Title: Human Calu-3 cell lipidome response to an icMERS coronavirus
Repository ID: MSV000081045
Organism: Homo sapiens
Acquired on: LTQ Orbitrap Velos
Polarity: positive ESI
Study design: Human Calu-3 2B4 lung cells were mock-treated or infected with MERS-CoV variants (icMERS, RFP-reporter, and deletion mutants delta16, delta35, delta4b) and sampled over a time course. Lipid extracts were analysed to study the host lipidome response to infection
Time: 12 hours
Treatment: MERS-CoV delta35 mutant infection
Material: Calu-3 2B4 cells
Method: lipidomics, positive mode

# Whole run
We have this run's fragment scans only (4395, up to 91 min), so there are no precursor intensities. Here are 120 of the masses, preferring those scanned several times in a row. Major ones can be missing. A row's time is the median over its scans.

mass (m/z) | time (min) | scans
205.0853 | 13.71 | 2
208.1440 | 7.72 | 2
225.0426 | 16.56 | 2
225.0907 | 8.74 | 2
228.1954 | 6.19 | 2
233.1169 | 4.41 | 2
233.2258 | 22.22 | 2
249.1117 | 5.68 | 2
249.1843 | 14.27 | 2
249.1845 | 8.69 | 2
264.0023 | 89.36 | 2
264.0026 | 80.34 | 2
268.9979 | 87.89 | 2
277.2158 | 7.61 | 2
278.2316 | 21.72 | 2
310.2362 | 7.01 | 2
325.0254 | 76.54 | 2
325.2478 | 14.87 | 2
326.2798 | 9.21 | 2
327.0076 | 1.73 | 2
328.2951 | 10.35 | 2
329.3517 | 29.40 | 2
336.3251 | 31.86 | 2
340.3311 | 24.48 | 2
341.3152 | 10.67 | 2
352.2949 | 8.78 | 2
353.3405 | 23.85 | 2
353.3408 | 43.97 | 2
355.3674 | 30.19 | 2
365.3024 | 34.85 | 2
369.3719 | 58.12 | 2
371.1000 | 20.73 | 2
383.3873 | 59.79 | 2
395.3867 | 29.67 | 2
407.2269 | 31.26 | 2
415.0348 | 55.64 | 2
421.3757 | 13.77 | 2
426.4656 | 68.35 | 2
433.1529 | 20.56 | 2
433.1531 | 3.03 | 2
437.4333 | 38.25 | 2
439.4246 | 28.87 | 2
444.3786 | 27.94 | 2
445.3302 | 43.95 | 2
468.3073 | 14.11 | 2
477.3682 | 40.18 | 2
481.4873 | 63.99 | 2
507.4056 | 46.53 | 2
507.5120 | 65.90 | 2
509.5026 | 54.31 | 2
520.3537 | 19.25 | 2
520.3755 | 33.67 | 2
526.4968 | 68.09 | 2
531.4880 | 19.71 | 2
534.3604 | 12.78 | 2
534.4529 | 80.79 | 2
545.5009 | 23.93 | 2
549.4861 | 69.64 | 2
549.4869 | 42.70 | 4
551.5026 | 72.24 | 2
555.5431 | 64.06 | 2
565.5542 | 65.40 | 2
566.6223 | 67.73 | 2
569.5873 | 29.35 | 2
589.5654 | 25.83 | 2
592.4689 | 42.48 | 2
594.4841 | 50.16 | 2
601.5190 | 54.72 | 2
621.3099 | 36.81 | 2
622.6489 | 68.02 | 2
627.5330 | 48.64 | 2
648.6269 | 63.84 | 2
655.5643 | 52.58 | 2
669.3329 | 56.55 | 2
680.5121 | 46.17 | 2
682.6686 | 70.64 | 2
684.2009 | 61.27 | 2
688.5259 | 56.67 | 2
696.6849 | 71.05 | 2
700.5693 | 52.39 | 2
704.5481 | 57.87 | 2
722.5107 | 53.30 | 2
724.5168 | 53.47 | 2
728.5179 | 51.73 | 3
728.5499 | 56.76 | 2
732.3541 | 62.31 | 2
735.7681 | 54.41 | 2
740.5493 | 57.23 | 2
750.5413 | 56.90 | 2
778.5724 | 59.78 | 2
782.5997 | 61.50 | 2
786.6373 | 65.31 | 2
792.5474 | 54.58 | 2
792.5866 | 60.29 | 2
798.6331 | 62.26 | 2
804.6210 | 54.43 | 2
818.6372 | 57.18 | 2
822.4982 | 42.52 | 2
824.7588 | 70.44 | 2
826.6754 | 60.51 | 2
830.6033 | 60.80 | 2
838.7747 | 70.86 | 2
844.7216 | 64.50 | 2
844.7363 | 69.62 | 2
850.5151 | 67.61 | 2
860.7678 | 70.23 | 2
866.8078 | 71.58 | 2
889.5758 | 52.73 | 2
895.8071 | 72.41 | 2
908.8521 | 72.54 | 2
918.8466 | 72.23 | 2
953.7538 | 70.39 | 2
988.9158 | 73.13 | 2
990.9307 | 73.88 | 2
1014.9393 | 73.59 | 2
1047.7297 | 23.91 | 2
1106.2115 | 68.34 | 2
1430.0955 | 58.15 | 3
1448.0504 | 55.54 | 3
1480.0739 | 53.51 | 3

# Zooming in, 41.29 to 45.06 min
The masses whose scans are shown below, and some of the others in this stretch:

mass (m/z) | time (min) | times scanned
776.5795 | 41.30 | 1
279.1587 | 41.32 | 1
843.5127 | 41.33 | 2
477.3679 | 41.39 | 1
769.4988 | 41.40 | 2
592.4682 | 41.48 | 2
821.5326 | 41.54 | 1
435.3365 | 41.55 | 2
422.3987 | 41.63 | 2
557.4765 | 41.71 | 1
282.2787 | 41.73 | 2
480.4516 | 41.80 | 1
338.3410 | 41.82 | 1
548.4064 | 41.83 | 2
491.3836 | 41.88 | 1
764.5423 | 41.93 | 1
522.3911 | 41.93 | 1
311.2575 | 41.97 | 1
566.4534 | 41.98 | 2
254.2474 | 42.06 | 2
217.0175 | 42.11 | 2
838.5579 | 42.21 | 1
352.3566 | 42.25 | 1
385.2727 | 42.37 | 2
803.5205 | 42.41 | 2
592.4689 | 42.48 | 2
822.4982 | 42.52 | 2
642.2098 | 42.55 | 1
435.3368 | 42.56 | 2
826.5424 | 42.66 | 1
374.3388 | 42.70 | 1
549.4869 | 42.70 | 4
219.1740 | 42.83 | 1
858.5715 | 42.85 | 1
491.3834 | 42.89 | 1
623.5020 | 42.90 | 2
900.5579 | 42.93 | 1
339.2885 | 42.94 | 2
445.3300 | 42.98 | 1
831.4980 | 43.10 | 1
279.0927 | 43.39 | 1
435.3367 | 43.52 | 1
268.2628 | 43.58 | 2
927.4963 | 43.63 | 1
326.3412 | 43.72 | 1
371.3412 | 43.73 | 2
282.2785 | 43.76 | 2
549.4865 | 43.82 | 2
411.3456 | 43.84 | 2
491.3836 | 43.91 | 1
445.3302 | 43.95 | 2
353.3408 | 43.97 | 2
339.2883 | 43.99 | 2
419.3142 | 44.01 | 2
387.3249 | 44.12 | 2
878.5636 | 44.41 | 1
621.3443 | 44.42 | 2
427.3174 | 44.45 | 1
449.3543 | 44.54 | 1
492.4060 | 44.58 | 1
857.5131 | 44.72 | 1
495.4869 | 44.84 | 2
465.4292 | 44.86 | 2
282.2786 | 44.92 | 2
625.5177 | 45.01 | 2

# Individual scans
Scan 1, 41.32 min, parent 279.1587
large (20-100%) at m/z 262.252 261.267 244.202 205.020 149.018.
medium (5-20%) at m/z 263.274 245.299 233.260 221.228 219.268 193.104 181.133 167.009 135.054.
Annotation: Ion formula C16H23O4+; adduct and structure open. A better scan would help confirm this. Some main peaks are unassigned, so the spectrum may be mixed.

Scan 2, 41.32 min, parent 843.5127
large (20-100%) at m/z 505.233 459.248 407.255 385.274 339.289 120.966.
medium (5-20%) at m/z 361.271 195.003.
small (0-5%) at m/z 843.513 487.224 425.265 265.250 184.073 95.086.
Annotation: Ion formula probably C46H77NaO10P+.
Assigned peaks:
843.513: C46H77NaO10P+ (precursor)
385.274: C25H37O3+
361.271: C21H38NaO3+
339.289: C21H39O3+
195.003: C3H9NaO6P+

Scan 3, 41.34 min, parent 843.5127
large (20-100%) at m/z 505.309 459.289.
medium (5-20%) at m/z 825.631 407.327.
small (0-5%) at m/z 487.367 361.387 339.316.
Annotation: Ion formula probably C46H77NaO10P+.
Assigned peaks:
505.309: C29H46O5P+
459.289: C31H39O3+

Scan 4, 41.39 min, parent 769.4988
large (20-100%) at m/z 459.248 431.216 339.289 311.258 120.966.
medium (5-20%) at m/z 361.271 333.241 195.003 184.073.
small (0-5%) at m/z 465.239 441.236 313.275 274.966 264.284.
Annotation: Ion formula probably C40H75NaO10P+. Estimated probability 0.69. Likely class: Glycerophospholipids.
Assigned peaks:
459.248: C21H41NaO7P+
431.216: C19H37NaO7P+
361.271: C21H38NaO3+
339.289: C21H39O3+
311.258: C19H35O3+
195.003: C3H9NaO6P+

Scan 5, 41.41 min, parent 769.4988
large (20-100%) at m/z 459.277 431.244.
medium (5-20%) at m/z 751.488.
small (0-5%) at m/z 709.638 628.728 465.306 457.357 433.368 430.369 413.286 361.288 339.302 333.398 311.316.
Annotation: Ion formula probably C40H75NaO10P+. Another ion of the same compound would help confirm this. Some main peaks are unassigned, so the spectrum may be mixed.

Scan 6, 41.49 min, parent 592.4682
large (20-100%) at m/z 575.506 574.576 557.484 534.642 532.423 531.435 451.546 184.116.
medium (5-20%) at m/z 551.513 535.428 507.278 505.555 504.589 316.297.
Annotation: Ion formula C32H67NO6P+; adduct and structure open. A better scan would help confirm this.

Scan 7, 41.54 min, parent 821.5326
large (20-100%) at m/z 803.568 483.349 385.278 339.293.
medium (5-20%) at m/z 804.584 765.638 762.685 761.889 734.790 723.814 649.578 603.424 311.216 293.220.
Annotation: Ion formula probably C46H78O10P+. A better scan would help confirm this.

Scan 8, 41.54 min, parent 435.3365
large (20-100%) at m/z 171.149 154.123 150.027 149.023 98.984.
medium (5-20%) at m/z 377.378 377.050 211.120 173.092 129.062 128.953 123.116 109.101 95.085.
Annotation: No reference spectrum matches. No formula scored well. Small ions: 173.092 C7H13N2O3+, 171.149 C9H19N2O+, 154.123 C9H16NO+, 123.116 C9H15+, 109.101 C8H13+, 95.085 C7H11+.

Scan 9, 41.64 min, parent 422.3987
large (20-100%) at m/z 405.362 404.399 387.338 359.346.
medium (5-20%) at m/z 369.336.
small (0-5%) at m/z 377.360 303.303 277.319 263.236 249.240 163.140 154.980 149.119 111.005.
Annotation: Ion formula probably C27H52NO2+. A better scan would help confirm this. Some main peaks are unassigned, so the spectrum may be mixed.

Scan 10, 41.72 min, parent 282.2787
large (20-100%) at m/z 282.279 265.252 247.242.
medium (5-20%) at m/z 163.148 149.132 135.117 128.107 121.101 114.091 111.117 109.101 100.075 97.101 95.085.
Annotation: A weak lead: FA 18:1 amide, C18H35NO, [M+H]+. Estimated probability 0.61.
Assigned peaks:
282.279: C18H36NO+ (precursor)
265.252: C18H33O+ (loss of NH3)
247.242: C18H31+ (loss of H2O + NH3)
149.132: C11H17+
135.117: C10H15+
128.107: C7H14NO+ (loss of C11H22)
121.101: C9H13+
114.091: C6H12NO+ (loss of C12H24)
111.117: C8H15+ (loss of C10H21NO)
109.101: C8H13+ (loss of C10H23NO)
100.075: C5H10NO+ (loss of C13H26)
97.101: C7H13+ (loss of C11H23NO)
95.085: C7H11+ (loss of C11H25NO)

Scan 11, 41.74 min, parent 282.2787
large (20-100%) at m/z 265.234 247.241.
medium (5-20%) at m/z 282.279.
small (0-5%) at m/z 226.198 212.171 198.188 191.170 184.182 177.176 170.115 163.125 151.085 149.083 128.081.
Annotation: Ion formula probably C18H36NO+. Some main peaks are unassigned, so the spectrum may be mixed.

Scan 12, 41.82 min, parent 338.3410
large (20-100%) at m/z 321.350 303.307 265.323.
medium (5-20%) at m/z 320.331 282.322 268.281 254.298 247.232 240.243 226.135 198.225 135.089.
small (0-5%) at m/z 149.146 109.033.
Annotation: Ion formula probably C22H44NO+. A better scan would help confirm this.

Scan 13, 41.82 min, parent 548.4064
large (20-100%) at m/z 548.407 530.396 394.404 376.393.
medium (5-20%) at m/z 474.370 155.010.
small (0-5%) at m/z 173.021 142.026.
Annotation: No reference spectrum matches. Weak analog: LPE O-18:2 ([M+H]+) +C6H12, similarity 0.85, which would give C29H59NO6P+. Tentative formulas, best first: C29H59NO6P+, score 0.90. If right, neutral C29H58NO6P, [M+H]+. If C29H59NO6P+: assigned product ions: 530.396 C29H57NO5P+, 474.370 C26H53NO4P+, 394.404 C26H52NO+, 376.393 C26H50N+, 155.010 C3H8O5P+. Precursor loses H2O to 530.396.

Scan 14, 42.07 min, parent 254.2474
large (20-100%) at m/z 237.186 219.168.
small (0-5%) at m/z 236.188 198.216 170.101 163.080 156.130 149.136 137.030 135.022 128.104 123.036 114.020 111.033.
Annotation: Ion formula C16H32NO+; adduct and structure open. A better scan would help confirm this. Some main peaks are unassigned, so the spectrum may be mixed.

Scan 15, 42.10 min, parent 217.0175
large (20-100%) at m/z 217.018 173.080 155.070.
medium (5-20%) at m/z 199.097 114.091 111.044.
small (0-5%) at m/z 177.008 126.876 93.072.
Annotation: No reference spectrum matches. No formula scored well. Small ions: 111.044 C6H7O2+.

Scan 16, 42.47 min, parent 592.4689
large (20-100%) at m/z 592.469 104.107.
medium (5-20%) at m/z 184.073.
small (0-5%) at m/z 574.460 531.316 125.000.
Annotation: Likely formula C32H66NO6P ([M+H]+, ion C32H67NO6P+). Estimated probability 0.98.
Assigned peaks:
592.469: C32H67NO6P+ (precursor)
184.073: C5H15NO4P+
104.107: C5H14NO+

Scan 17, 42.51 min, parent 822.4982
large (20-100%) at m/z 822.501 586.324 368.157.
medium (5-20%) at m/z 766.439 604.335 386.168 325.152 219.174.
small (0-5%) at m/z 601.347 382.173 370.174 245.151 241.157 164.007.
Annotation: Likely formula C48H69N3O7 ([M+Na]+, ion C48H69N3NaO7+). Estimated probability 0.89.
Assigned peaks:
822.501: C48H69N3NaO7+ (precursor)
766.439: C44H61N3NaO7+ (loss of C4H8)
586.324: C33H45N3NaO5+
386.168: C18H25N3NaO5+
382.173: C19H25N3NaO4+
370.174: C18H25N3NaO4+
368.157: C18H23N3NaO4+
325.152: C17H22N2NaO3+
245.151: C14H22NaO2+
241.157: C15H22NaO+
219.174: C15H23O+
164.007: C4H3N3NaO3+
Candidates for C48H69N3O7 [M+Na]+, with the chance of each:
CC(C)(C)c1cc(Cn2c(=O)n(Cc3cc(C(C)(C)C)c(O)c(C(C)(C)C)c3)c(=O)n(Cc3cc(C(C)(C)C)c(O)c(C(C)(C)CO)c3)c2=O)cc(C(C)(C)C)c1O (in silico) 0.07
CC(C)(C)c1cc(Cn2c(=O)n(Cc3cc(C(C)(C)C)c(O)c(C(C)(C)C)c3)c(=O)n(C(O)c3cc(C(C)(C)C)c(O)c(C(C)(C)C)c3)c2=O)cc(C(C)(C)C)c1O (in silico) 0.04
CC(C)(C)c1cc(Cn2c(=O)n(Cc3cc(C(C)(C)C)c(O)c(C(C)(C)C)c3)c(=O)n(Cc3cc(C(C)(C)C)c(O)c(C(C)(C)C)c3O)c2=O)cc(C(C)(C)C)c1O (in silico) 0.04
other 0.85

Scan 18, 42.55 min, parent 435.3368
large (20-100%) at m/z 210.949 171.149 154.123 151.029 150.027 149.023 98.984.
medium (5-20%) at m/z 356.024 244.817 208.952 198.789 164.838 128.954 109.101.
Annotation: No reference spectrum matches. No formula scored well. Small ions: 171.149 C9H19N2O+, 154.123 C9H16NO+, 109.101 C8H13+.

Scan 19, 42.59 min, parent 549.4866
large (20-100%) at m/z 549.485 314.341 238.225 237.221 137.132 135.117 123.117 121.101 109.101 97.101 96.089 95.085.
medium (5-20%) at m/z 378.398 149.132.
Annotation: Likely formula C35H66O5 ([M+H-H2O]+, ion C35H65O4+). Estimated probability 0.87.
Assigned peaks:
549.485: C35H65O4+ (precursor)
237.221: C16H29O+
149.132: C11H17+
137.132: C10H17+
135.117: C10H15+
123.117: C9H15+
121.101: C9H13+
109.101: C8H13+
97.101: C7H13+
95.085: C7H11+

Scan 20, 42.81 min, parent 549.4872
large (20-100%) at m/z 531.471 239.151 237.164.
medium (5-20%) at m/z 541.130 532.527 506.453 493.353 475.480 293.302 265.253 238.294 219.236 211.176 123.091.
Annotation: Ion formula C35H65O4+; adduct and structure open. A better scan would help confirm this.

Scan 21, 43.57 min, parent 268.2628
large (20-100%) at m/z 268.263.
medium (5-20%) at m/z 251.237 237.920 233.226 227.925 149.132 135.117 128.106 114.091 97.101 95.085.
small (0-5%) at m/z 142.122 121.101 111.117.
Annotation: Likely the lipid FA 17:1 amide (C17H33NO, [M+H]+). Estimated probability 0.78.
Assigned peaks:
268.263: C17H34NO+ (precursor)
251.237: C17H31O+ (loss of NH3)
233.226: C17H29+ (loss of H2O + NH3)
142.122: C8H16NO+ (loss of C9H18)
135.117: C10H15+
128.106: C7H14NO+ (loss of C10H20)
121.101: C9H13+
114.091: C6H12NO+ (loss of C11H22)
111.117: C8H15+ (loss of C9H19NO)
97.101: C7H13+ (loss of C10H21NO)
95.085: C7H11+ (loss of C10H23NO)

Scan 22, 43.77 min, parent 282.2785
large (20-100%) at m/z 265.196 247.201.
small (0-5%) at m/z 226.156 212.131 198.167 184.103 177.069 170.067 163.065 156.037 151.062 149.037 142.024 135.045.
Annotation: Ion formula C18H36NO+; adduct and structure open. A better scan would help confirm this. Some main peaks are unassigned, so the spectrum may be mixed.

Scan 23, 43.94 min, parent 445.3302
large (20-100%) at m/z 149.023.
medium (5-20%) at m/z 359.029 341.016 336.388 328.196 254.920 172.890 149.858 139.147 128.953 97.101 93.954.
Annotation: Ion formula probably C28H45O4+. A better scan would help confirm this. Estimated probability 0.88.
Assigned peaks:
149.023: C8H5O3+
97.101: C7H13+
Candidates for C28H44O4 [M+H]+, with the chance of each:
CCCCCCC=CCCOC(=O)c1ccccc1C(=O)OCCCCCCCCCC (in silico) 0.09
CC1CCC(C(C)C)C(OC(=O)C2=CCC(C(=O)OC3CC(C)CCC3C(C)C)=CC2)C1 0.03
other 0.88

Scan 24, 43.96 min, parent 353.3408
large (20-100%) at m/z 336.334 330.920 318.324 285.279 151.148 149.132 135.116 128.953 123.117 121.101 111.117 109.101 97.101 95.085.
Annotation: Likely formula C23H44O2 ([M+H]+, ion C23H45O2+). Estimated probability 0.84.
Assigned peaks:
285.279: C18H37O2+ (loss of C5H8)
151.148: C11H19+
149.132: C11H17+
135.116: C10H15+
123.117: C9H15+
121.101: C9H13+
111.117: C8H15+
109.101: C8H13+
97.101: C7H13+
95.085: C7H11+

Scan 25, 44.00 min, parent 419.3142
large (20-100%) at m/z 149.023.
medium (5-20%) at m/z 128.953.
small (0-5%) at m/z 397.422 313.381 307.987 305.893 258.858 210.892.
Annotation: Likely formula C26H42O4 ([M+H]+, ion C26H43O4+). Estimated probability 0.88.
Assigned peaks:
149.023: C8H5O3+
Candidates for C26H42O4 [M+H]+, with the chance of each:
Diisononyl phthalate, CC(C)CCCCCCOC(=O)c1ccccc1C(=O)OCCCCCCC(C)C 0.20
Octyl decyl phthalate, CCCCCCCCCCOC(=O)c1ccccc1C(=O)OCCCCCCCC 0.05
2-O-(5-methylhexyl) 1-O-undecyl benzene-1,2-dicarboxylate, CCCCCCCCCCCOC(=O)c1ccccc1C(=O)OCCCCC(C)C 0.04
Dinonyl phthalate, CCCCCCCCCOC(=O)c1ccccc1C(=O)OCCCCCCCCC 0.04
1-O-dodecyl 2-O-(4-methylpentyl) benzene-1,2-dicarboxylate, CCCCCCCCCCCCOC(=O)c1ccccc1C(=O)OCCCC(C)C 0.04
other 0.63

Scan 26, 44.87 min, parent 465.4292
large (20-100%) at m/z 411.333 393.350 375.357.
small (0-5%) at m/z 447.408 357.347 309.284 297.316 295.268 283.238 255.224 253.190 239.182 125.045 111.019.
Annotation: Ion formula probably C30H57O3+. Another ion of the same compound would help confirm this. Some main peaks are unassigned, so the spectrum may be mixed.

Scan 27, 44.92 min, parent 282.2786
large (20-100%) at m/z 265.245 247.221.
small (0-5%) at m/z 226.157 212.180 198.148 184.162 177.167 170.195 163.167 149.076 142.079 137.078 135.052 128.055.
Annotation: Ion formula probably C18H36NO+. Some main peaks are unassigned, so the spectrum may be mixed.

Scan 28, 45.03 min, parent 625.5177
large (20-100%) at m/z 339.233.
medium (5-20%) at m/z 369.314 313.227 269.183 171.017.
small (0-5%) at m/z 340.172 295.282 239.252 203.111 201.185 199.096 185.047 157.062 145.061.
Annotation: Ion formula C41H69O4+; adduct and structure open. A better scan would help confirm this.

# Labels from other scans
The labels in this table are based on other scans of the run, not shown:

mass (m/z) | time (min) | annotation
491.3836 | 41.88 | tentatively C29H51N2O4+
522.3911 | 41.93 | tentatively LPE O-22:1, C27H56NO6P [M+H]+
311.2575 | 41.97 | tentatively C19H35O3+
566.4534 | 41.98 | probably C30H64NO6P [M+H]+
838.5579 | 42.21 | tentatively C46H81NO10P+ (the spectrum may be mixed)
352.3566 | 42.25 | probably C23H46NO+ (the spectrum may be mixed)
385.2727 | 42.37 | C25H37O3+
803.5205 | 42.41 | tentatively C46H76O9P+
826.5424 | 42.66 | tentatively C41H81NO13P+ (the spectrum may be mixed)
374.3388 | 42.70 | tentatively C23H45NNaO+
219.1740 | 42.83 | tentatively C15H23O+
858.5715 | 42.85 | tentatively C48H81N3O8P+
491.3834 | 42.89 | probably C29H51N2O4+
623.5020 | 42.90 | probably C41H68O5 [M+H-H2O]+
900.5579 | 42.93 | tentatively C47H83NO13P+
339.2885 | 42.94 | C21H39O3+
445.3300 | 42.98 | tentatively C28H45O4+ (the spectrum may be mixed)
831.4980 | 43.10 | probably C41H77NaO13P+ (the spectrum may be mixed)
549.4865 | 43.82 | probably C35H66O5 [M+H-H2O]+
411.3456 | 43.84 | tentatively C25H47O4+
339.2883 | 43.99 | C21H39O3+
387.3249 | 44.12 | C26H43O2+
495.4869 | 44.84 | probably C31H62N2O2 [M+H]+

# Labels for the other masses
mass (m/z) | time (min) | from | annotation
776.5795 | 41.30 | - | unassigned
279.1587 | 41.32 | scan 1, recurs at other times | probably C16H23O4+ (the spectrum may be mixed) (perhaps background, or a peak's tail)
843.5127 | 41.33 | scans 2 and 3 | tentatively C46H77NaO10P+
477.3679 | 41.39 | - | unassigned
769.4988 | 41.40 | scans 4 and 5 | tentatively C40H75NaO10P+
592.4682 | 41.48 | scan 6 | probably C32H67NO6P+
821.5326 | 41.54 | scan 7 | tentatively C46H78O10P+
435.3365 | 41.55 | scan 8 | unassigned
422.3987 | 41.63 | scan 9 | tentatively C27H52NO2+ (the spectrum may be mixed)
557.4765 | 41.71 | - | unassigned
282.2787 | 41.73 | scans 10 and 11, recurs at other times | tentatively FA 18:1 amide, C18H35NO [M+H]+, usually a lab contaminant (perhaps background, or a peak's tail)
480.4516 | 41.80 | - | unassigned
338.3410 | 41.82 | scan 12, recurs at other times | tentatively C22H44NO+ (perhaps background, or a peak's tail)
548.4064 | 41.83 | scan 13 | unassigned
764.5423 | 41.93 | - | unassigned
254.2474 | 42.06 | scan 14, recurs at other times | probably C16H32NO+ (the spectrum may be mixed) (perhaps background, or a peak's tail)
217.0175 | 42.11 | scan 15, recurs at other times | unassigned (perhaps background, or a peak's tail)
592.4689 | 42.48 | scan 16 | probably C32H66NO6P [M+H]+
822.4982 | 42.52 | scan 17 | probably C48H69N3O7 [M+Na]+
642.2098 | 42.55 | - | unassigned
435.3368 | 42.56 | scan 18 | unassigned
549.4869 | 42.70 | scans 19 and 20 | probably C35H66O5 [M+H-H2O]+
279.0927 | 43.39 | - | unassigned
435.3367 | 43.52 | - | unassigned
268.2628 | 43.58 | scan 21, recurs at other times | likely FA 17:1 amide, C17H33NO [M+H]+, usually a lab contaminant (perhaps background, or a peak's tail)
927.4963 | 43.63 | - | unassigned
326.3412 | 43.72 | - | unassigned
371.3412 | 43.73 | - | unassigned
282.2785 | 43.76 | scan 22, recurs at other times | probably C18H36NO+ (the spectrum may be mixed) (perhaps background, or a peak's tail)
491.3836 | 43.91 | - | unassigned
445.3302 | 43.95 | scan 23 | tentatively C28H45O4+
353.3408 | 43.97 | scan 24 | probably C23H44O2 [M+H]+
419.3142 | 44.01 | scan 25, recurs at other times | probably C26H42O4 [M+H]+ (perhaps background, or a peak's tail)
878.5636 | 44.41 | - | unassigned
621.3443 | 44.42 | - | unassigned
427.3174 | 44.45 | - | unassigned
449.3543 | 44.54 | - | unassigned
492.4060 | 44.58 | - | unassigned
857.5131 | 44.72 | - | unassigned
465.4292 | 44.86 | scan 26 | tentatively C30H57O3+ (the spectrum may be mixed)
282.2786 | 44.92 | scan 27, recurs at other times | tentatively C18H36NO+ (the spectrum may be mixed) (perhaps background, or a peak's tail)
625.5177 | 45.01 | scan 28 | probably C41H69O4+